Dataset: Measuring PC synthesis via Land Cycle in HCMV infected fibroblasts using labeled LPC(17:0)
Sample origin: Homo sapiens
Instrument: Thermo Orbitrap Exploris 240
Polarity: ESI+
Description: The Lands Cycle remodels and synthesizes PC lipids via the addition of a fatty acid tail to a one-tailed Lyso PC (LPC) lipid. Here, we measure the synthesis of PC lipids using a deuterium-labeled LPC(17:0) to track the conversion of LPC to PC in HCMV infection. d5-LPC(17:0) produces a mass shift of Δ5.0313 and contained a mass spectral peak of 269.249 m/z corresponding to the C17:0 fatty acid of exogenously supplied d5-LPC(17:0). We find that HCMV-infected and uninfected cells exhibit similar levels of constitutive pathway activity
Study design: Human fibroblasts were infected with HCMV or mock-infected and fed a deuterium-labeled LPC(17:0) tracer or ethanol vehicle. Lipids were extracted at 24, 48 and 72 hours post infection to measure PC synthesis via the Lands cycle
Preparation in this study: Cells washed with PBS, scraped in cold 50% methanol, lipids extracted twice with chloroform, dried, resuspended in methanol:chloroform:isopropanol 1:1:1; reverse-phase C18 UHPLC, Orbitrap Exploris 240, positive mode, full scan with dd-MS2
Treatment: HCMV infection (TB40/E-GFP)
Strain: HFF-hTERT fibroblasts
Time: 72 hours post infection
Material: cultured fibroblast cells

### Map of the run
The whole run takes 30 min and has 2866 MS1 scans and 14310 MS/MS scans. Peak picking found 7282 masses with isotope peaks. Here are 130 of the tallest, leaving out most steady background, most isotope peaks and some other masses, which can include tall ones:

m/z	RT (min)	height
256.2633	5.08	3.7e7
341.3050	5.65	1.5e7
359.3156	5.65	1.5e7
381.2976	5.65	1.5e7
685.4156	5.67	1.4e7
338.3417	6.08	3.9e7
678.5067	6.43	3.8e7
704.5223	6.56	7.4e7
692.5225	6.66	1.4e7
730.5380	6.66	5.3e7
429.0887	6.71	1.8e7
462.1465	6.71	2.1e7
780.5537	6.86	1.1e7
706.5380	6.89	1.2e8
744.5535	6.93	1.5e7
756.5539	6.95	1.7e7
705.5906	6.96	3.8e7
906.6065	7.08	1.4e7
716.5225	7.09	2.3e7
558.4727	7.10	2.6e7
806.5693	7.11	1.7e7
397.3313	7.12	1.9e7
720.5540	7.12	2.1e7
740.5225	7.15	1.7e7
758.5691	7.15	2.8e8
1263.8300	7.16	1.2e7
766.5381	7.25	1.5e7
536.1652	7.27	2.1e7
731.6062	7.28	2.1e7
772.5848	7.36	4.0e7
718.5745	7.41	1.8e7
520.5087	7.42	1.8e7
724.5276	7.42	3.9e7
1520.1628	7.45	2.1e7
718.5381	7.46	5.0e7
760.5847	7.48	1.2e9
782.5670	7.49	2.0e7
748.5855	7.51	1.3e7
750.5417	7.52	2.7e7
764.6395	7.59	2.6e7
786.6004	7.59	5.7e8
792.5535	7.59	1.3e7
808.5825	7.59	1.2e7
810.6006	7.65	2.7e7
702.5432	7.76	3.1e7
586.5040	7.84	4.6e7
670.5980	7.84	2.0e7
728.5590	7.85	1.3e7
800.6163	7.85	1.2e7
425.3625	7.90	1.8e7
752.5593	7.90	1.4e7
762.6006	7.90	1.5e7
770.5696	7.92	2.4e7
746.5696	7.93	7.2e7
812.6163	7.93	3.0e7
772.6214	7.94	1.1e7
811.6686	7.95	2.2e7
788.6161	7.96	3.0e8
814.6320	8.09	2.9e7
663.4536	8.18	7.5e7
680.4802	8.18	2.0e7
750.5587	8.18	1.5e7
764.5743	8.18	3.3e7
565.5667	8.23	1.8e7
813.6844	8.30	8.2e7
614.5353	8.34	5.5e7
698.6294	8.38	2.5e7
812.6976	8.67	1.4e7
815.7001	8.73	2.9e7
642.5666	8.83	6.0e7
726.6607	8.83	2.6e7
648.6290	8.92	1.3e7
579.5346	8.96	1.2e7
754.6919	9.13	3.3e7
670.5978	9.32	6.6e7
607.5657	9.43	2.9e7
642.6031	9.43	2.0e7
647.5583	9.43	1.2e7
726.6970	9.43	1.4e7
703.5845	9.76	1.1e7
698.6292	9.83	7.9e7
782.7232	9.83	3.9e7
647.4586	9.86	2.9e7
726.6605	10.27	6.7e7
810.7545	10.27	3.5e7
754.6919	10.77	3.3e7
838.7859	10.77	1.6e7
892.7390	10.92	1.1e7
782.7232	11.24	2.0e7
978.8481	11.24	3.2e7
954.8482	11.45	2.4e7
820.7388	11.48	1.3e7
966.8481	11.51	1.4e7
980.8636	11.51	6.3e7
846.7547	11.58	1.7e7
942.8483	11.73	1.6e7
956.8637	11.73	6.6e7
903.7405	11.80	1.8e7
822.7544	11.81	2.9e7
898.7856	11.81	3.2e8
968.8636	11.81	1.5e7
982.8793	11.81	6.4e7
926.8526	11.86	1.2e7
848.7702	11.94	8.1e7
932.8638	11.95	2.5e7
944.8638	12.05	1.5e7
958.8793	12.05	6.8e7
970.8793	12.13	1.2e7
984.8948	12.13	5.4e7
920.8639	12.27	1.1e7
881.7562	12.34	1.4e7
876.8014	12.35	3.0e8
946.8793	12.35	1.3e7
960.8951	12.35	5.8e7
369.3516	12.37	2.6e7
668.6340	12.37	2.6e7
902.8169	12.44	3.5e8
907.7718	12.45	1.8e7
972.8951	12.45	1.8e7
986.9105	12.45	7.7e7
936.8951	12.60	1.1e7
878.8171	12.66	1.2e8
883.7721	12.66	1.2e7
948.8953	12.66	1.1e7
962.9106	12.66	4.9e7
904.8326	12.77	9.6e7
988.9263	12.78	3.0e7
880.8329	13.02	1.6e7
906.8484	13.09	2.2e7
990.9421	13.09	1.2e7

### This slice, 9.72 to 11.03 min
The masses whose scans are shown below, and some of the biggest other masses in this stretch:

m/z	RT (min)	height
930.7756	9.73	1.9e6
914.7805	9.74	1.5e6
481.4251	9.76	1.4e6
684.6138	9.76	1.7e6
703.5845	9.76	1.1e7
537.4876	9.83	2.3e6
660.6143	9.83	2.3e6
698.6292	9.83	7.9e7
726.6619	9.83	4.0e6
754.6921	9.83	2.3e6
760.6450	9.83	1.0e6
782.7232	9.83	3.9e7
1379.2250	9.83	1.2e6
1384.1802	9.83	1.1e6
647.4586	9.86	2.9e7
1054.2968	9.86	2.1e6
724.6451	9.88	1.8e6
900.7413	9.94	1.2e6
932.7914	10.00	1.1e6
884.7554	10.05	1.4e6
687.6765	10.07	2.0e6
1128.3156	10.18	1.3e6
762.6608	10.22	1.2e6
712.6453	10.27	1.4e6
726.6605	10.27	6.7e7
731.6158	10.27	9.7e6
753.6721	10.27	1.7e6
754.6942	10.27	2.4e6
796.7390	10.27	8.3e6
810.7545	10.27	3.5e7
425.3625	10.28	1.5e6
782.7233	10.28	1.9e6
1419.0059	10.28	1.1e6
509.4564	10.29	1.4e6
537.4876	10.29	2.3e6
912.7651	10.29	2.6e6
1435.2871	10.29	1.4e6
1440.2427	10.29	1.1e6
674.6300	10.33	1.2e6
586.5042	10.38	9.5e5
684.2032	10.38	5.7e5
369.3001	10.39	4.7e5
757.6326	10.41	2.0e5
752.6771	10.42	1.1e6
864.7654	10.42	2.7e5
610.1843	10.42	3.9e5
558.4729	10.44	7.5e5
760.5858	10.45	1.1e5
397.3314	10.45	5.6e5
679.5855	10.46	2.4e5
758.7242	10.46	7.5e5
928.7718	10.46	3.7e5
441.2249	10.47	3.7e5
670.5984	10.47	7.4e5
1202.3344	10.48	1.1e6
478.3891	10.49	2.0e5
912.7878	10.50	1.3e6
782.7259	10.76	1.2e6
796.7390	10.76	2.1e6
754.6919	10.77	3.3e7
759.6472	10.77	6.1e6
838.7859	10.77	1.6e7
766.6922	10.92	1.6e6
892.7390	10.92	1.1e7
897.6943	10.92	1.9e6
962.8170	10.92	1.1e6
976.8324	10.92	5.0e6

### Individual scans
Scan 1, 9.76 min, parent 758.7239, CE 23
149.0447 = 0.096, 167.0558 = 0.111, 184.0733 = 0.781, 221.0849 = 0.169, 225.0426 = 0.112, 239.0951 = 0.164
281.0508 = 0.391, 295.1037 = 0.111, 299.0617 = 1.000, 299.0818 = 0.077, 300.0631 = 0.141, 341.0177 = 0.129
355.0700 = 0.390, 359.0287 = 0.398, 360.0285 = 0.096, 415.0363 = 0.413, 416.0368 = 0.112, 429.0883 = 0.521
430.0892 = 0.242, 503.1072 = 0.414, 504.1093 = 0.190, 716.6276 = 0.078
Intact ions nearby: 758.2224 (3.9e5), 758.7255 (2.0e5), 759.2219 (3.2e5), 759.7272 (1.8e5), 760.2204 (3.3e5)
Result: Unknown. The spectrum may be mixed.

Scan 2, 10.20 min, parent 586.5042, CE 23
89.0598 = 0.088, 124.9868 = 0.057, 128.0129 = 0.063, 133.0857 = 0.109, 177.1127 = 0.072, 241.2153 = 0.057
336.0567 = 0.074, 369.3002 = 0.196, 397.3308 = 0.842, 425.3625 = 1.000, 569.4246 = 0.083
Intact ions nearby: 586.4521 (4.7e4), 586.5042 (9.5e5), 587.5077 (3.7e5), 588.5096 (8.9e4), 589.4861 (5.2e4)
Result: Ion formula probably C34H68NO6+.
Peak formulas, by exact mass:
- 241.2153 C15H29O2+
- 369.3002 C22H41O4+
- 397.3308 C24H45O4+ loss of C10H23NO2
- 425.3625 C26H49O4+ loss of C8H19NO2

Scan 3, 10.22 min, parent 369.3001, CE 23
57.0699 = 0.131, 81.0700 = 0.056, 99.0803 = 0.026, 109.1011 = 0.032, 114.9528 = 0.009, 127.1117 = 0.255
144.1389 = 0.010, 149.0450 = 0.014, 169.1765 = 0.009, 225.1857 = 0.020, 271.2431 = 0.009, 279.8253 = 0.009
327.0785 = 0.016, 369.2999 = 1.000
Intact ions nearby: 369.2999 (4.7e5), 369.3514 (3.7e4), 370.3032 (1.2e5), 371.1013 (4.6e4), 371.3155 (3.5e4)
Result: The ion is C22H41O4+. May be an in-source fragment.
Peak formulas, by exact mass:
- 57.0699 C4H9+
- 81.0700 C6H9+
- 99.0803 C6H11O+
- 109.1011 C8H13+
- 127.1117 C8H15O+
- 225.1857 C14H25O2+ loss of C8H16O2
- 369.2999 precursor

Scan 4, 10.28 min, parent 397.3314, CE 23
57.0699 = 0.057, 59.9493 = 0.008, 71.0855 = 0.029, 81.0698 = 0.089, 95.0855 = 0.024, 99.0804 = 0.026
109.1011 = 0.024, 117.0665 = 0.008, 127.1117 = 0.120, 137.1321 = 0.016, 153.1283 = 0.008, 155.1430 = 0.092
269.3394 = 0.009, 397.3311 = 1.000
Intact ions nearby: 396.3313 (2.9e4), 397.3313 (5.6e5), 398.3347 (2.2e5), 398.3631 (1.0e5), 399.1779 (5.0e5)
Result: The ion is C24H45O4+. May be an in-source fragment.
Peak formulas, by exact mass:
- 57.0699 C4H9+
- 71.0855 C5H11+
- 81.0698 C6H9+
- 95.0855 C7H11+
- 99.0804 C6H11O+
- 109.1011 C8H13+
- 127.1117 C8H15O+
- 137.1321 C10H17+
- 153.1283 C10H17O+
- 155.1430 C10H19O+
- 397.3311 precursor

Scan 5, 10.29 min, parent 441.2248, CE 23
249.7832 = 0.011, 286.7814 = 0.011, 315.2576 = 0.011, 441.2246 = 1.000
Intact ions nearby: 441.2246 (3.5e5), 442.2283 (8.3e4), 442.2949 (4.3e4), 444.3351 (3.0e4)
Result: Ion formula probably C24H34NaO6+. This ion alone may not settle the call.

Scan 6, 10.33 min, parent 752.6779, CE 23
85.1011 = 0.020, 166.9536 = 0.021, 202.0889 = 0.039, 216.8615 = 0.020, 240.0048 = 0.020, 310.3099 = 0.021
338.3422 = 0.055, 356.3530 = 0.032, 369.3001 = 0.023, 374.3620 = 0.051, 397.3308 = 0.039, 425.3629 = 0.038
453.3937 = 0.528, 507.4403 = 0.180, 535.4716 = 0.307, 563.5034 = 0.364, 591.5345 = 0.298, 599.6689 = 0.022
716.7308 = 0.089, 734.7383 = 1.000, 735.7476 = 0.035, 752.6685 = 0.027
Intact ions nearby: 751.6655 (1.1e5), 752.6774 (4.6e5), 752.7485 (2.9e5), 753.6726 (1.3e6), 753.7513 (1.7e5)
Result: Ion formula probably C46H90NO6+.
Peak formulas, by exact mass:
- 338.3422 C22H44NO+
- 374.3620 C22H48NO3+
- 453.3937 C28H53O4+
- 507.4403 C32H59O4+
- 535.4716 C34H63O4+
- 563.5034 C36H67O4+ loss of C10H23NO2
- 591.5345 C38H71O4+ loss of C8H19NO2
- 752.6685 precursor

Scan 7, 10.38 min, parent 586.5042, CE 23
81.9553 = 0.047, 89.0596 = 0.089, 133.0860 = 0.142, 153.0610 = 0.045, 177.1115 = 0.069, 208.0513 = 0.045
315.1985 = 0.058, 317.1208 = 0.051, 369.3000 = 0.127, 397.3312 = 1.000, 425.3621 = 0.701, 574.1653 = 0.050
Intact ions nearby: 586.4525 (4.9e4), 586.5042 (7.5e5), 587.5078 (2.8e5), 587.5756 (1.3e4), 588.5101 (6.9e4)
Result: Ion formula probably C34H68NO6+.
Peak formulas, by exact mass:
- 369.3000 C22H41O4+
- 397.3312 C24H45O4+ loss of C10H23NO2
- 425.3621 C26H49O4+ loss of C8H19NO2

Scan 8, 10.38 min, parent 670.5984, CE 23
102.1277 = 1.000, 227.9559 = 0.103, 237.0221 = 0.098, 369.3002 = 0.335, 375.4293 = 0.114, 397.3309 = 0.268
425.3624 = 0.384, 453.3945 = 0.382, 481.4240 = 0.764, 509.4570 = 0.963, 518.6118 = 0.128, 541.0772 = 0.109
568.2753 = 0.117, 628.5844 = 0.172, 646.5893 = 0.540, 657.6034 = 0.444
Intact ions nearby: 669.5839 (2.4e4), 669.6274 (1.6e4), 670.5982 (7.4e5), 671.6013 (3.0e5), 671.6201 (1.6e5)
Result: The ion is C40H80NO6+.
Peak formulas, by exact mass:
- 369.3002 C22H41O4+
- 397.3309 C24H45O4+
- 425.3624 C26H49O4+
- 453.3945 C28H53O4+
- 481.4240 C30H57O4+ loss of C10H23NO2
- 509.4570 C32H61O4+ loss of C8H19NO2

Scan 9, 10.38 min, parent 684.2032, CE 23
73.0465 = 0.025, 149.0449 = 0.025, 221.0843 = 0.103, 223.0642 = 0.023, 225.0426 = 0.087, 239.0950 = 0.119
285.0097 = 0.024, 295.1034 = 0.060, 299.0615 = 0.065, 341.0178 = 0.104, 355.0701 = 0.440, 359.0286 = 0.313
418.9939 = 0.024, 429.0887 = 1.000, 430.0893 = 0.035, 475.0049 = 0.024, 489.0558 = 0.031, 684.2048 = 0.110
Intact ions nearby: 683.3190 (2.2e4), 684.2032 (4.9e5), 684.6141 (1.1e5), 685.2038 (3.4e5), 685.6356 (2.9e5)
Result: Likely siloxane background ion.

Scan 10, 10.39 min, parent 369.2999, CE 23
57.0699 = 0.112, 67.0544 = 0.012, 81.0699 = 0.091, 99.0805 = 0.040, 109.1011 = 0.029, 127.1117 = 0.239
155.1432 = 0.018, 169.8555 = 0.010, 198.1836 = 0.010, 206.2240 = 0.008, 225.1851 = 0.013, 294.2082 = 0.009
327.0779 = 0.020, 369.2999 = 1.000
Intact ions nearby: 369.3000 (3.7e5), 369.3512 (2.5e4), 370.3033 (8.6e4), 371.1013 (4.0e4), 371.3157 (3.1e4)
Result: The ion is C22H41O4+. May be an in-source fragment.
Peak formulas, by exact mass:
- 57.0699 C4H9+
- 67.0544 C5H7+
- 81.0699 C6H9+
- 99.0805 C6H11O+
- 109.1011 C8H13+
- 127.1117 C8H15O+
- 155.1432 C10H19O+
- 225.1851 C14H25O2+ loss of C8H16O2
- 369.2999 precursor

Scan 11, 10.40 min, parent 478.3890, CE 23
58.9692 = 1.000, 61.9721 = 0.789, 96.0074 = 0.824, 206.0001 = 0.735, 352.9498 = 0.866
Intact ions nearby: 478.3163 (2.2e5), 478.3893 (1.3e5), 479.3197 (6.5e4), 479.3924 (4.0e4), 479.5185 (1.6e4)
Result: Ion formula probably C29H52NO4+. Much of the strong signal is not assigned to this ion. The spectrum may be mixed.

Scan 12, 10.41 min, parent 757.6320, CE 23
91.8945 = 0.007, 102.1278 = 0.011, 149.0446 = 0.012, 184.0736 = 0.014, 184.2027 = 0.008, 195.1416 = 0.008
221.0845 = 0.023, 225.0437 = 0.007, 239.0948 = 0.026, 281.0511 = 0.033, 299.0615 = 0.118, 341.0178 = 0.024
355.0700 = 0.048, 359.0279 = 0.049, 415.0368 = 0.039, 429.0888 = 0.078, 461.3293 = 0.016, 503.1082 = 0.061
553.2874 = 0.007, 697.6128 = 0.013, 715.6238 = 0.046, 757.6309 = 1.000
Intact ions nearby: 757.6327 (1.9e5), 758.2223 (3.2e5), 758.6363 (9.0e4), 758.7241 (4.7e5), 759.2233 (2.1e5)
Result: No confident match or formula. The spectrum may be mixed.

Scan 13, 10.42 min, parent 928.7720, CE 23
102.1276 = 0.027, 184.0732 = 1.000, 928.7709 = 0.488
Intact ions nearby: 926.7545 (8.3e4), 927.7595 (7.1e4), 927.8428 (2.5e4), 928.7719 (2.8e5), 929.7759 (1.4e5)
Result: PC 46:1, C54H106NO8P, [M+H]+; phosphatidylcholine by its class-specific fragments.
Peak formulas, by exact mass:
- 184.0732 C5H15NO4P+
- 928.7709 precursor

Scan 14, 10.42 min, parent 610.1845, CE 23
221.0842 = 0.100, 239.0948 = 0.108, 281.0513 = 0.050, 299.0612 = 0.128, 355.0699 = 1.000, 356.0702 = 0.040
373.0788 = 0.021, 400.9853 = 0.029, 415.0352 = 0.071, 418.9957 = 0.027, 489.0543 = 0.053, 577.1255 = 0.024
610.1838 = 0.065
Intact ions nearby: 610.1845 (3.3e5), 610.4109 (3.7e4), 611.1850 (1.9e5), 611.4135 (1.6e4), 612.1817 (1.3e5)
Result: Likely siloxane background ion.

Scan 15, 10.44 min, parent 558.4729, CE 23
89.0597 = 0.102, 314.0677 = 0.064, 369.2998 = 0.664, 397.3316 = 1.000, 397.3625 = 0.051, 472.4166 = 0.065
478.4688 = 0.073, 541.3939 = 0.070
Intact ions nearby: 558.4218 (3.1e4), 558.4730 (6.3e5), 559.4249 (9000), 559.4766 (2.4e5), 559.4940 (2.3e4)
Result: Ion formula probably C32H64NO6+.
Peak formulas, by exact mass:
- 369.2998 C22H41O4+ loss of C10H23NO2
- 397.3316 C24H45O4+ loss of C8H19NO2

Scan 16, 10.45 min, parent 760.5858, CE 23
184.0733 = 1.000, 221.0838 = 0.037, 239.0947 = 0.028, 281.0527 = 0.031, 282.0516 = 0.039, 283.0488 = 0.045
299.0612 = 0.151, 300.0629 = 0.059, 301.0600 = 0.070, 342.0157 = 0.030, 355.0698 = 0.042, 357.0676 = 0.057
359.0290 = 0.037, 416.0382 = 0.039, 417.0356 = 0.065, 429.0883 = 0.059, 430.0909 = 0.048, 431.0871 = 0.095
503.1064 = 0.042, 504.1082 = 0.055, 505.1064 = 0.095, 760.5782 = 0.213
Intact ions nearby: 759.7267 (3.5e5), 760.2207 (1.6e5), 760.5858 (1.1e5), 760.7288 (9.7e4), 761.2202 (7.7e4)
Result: Likely formula C42H82NO8P ([M+H]+, ion C42H83NO8P+).
Peak formulas, by exact mass:
- 184.0733 C5H15NO4P+
- 760.5782 precursor

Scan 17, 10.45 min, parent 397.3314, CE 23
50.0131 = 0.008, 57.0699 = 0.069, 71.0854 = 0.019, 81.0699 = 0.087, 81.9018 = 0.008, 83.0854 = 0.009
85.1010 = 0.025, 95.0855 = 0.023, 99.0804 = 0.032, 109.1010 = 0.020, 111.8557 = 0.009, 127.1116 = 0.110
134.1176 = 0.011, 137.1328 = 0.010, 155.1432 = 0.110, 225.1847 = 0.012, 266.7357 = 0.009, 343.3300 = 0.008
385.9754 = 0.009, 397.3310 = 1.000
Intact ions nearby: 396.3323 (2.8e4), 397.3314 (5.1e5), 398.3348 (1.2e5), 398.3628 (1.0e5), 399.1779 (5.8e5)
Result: The ion is C24H45O4+. May be an in-source fragment.
Peak formulas, by exact mass:
- 57.0699 C4H9+
- 71.0854 C5H11+
- 81.0699 C6H9+
- 83.0854 C6H11+
- 85.1010 C6H13+
- 95.0855 C7H11+
- 99.0804 C6H11O+
- 109.1010 C8H13+
- 127.1116 C8H15O+
- 137.1328 C10H17+
- 155.1432 C10H19O+
- 225.1847 C14H25O2+ loss of C10H20O2
- 397.3310 precursor

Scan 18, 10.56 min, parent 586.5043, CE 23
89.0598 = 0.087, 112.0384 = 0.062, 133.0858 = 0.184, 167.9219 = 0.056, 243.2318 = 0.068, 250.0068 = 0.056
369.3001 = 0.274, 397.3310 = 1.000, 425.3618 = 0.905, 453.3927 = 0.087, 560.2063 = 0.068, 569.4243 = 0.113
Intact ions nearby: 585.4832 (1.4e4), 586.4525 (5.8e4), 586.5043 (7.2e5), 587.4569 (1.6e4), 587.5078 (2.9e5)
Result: Ion formula probably C34H68NO6+.
Peak formulas, by exact mass:
- 243.2318 C15H31O2+
- 369.3001 C22H41O4+
- 397.3310 C24H45O4+ loss of C10H23NO2
- 425.3618 C26H49O4+ loss of C8H19NO2
- 453.3927 C28H53O4+ loss of C6H15NO2

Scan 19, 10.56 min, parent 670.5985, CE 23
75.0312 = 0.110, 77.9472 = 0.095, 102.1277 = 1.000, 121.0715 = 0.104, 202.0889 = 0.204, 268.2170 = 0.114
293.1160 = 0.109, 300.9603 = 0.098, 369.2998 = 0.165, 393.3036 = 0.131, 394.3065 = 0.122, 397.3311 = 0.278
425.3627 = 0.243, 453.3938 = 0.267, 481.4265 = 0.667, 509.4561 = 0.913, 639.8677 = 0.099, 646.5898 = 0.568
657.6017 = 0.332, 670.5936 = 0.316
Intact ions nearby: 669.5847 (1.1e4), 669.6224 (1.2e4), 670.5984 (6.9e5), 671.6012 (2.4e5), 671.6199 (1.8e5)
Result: The ion is C40H80NO6+. Likely class: Glycerolipids.
Peak formulas, by exact mass:
- 369.2998 C22H41O4+
- 397.3311 C24H45O4+
- 425.3627 C26H49O4+
- 453.3938 C28H53O4+
- 509.4561 C32H61O4+ loss of C8H19NO2
- 670.5936 precursor

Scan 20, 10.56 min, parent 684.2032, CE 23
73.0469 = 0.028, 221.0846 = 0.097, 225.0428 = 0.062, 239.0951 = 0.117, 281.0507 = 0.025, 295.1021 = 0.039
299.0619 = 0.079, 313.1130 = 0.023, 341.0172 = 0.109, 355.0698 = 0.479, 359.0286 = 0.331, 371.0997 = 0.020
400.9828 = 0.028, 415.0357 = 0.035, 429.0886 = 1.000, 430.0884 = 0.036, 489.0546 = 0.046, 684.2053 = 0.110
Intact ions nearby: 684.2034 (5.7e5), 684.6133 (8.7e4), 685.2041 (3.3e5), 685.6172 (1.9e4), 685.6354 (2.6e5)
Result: Likely siloxane background ion.

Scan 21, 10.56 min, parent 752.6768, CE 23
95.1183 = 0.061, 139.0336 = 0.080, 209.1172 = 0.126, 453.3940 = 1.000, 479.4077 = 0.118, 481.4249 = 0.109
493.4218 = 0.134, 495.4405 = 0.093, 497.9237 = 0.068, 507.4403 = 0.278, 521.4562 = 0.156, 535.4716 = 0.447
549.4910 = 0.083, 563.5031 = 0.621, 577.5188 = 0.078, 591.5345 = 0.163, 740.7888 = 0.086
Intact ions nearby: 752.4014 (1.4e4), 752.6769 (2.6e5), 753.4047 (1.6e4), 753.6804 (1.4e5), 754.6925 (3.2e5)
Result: Lipid: TG 43:1 (C46H86O6, [M+NH4]+). Only the total of carbons and double bonds is known.
Peak formulas, by exact mass:
- 209.1172 C12H17O3+
- 453.3940 C28H53O4+
- 481.4249 C30H57O4+
- 495.4405 C31H59O4+
- 507.4403 C32H59O4+
- 521.4562 C33H61O4+
- 535.4716 C34H63O4+
- 563.5031 C36H67O4+ loss of C10H23NO2
- 577.5188 C37H69O4+ loss of C9H21NO2
- 591.5345 C38H71O4+ loss of C8H19NO2

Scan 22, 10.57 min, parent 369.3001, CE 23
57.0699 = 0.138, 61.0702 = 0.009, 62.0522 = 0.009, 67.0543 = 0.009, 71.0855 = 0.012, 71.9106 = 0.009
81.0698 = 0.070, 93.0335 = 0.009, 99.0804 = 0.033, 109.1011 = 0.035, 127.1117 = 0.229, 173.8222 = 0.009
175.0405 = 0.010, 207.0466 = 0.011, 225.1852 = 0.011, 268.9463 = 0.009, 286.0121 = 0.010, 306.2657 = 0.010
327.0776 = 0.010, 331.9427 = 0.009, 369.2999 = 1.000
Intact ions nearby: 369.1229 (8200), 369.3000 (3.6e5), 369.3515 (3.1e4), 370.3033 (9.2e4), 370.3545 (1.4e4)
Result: The ion is C22H41O4+. May be an in-source fragment.
Peak formulas, by exact mass:
- 57.0699 C4H9+
- 67.0543 C5H7+
- 71.0855 C5H11+
- 81.0698 C6H9+
- 99.0804 C6H11O+
- 109.1011 C8H13+
- 127.1117 C8H15O+
- 225.1852 C14H25O2+ loss of C8H16O2
- 369.2999 precursor

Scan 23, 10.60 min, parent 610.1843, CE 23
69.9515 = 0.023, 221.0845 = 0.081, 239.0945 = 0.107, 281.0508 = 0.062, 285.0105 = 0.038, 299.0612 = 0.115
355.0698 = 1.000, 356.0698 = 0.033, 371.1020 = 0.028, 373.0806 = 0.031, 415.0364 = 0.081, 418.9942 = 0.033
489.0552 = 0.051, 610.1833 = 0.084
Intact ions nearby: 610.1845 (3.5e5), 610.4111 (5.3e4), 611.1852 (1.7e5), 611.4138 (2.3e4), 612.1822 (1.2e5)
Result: Likely siloxane background ion.

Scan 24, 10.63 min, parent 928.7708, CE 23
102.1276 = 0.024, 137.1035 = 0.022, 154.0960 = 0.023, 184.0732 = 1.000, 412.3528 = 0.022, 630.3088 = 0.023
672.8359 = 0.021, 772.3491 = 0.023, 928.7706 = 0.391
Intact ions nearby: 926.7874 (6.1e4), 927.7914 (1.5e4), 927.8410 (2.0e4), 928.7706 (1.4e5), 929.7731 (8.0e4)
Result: PC 46:1, C54H106NO8P, [M+H]+; phosphatidylcholine by its class-specific fragments.
Peak formulas, by exact mass:
- 184.0732 C5H15NO4P+
- 928.7706 precursor

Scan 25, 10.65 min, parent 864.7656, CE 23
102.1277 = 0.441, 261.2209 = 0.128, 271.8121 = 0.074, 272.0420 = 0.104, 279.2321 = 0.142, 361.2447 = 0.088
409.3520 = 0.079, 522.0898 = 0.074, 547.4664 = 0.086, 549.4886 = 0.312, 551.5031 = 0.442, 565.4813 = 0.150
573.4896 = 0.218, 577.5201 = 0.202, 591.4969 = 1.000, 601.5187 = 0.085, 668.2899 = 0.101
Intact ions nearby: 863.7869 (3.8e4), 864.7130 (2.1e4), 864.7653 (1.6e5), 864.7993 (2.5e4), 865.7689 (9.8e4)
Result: Ion formula probably C53H102NO7+.
Peak formulas, by exact mass:
- 261.2209 C18H29O+
- 279.2321 C18H31O2+
- 549.4886 C35H65O4+
- 551.5031 C35H67O4+
- 565.4813 C35H65O5+
- 577.5201 C37H69O4+
- 591.4969 C37H67O5+

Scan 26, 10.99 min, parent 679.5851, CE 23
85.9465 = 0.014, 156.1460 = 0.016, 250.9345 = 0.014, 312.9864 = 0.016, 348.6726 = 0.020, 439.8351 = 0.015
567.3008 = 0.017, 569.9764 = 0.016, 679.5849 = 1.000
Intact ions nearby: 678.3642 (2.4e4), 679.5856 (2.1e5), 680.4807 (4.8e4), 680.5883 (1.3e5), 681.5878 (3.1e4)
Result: Likely inorganic or metal-containing ion.

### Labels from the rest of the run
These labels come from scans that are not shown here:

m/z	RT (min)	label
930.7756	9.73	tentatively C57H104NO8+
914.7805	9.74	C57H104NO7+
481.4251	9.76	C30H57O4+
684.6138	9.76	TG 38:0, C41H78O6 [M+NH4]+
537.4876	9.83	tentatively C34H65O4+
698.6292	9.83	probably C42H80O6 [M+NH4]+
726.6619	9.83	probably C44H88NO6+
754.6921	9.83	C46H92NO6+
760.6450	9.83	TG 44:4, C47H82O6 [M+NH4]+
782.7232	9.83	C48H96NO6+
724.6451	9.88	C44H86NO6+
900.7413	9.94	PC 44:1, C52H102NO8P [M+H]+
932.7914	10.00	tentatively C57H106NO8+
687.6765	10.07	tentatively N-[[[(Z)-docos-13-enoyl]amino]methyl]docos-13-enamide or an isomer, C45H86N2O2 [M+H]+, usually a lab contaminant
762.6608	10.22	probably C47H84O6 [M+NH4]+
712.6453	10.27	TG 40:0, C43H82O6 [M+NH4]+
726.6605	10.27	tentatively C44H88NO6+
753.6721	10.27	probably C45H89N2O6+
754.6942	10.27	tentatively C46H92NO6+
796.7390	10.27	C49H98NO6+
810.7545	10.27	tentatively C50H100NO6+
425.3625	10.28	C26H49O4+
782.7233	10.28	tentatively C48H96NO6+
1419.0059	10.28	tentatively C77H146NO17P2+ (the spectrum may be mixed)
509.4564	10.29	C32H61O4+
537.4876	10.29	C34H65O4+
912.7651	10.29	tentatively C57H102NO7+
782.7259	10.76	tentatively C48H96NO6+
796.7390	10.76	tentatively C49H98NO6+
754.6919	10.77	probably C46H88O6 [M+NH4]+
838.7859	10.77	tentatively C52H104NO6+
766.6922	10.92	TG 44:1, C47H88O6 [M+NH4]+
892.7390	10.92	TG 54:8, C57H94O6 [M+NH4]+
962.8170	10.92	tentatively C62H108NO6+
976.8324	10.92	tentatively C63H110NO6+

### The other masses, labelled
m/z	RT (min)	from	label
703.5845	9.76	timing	probably [M+Na]+ of the molecule that gives 698.6292 (C42H80O6)
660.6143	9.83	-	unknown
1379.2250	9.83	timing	probably [2M+NH4]+ of the molecule that gives 698.6292 (C42H80O6)
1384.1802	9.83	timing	probably [2M+Na]+ of the molecule that gives 698.6292 (C42H80O6)
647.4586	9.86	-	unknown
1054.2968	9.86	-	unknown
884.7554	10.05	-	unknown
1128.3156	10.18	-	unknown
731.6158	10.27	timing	probably [M+Na]+ of the molecule that gives 726.6605 (tentatively C44H84O6)
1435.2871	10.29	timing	probably [2M+NH4]+ of the molecule that gives 726.6605 (tentatively C44H84O6)
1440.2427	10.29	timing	probably [2M+Na]+ of the molecule that gives 726.6605 (tentatively C44H84O6)
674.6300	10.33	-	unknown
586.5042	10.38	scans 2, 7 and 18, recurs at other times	tentatively C34H68NO6+ (perhaps background, or a peak's tail)
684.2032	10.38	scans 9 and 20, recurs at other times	probably a siloxane background ion (perhaps background, or a peak's tail)
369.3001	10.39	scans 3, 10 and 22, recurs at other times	C22H41O4+ (perhaps background, or a peak's tail)
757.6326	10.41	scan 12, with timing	probably [M+Na]+ of the molecule that gives 752.6771 (TG 43:1)
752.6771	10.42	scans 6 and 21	TG 43:1, C46H86O6 [M+NH4]+
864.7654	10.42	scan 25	tentatively C53H102NO7+
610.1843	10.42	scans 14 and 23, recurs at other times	probably a siloxane background ion (perhaps background, or a peak's tail)
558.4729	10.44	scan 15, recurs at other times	tentatively C32H64NO6+ (perhaps background, or a peak's tail)
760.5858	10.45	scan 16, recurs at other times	probably C42H82NO8P [M+H]+ (perhaps background, or a peak's tail)
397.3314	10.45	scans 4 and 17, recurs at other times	C24H45O4+ (perhaps background, or a peak's tail)
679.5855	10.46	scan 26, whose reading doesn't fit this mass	unknown
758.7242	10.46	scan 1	unknown
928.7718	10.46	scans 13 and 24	PC 46:1, C54H106NO8P [M+H]+
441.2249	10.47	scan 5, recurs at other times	tentatively C24H34NaO6+ (perhaps background, or a peak's tail)
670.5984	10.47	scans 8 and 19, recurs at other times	C40H80NO6+ (perhaps background, or a peak's tail)
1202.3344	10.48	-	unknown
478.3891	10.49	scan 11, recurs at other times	tentatively C29H52NO4+ (the spectrum may be mixed) (perhaps background, or a peak's tail)
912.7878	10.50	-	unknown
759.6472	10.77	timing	probably [M+Na]+ of the molecule that gives 754.6919 (C46H88O6)
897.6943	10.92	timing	probably [M+Na]+ of the molecule that gives 892.7390 (TG 54:8)

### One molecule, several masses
- At 9.83 min, 4 masses probably come from one molecule, C42H80O6: 698.6292 [M+NH4]+, 703.5845 [M+Na]+, 1384.1802 [2M+Na]+ and 1379.2250 [2M+NH4]+.
- At 10.27 min, 4 masses probably come from one molecule, C44H84O6: 726.6605 [M+NH4]+, 731.6158 [M+Na]+, 1440.2427 [2M+Na]+ and 1435.2871 [2M+NH4]+.
- At 10.42 min, 2 masses probably come from one molecule, TG 43:1 (C46H86O6): 752.6771 [M+NH4]+ and 757.6326 [M+Na]+.
- At 10.77 min, 2 masses probably come from one molecule, C46H88O6: 754.6919 [M+NH4]+ and 759.6472 [M+Na]+.
- At 10.92 min, 2 masses probably come from one molecule, TG 54:8 (C57H94O6): 892.7390 [M+NH4]+ and 897.6943 [M+Na]+.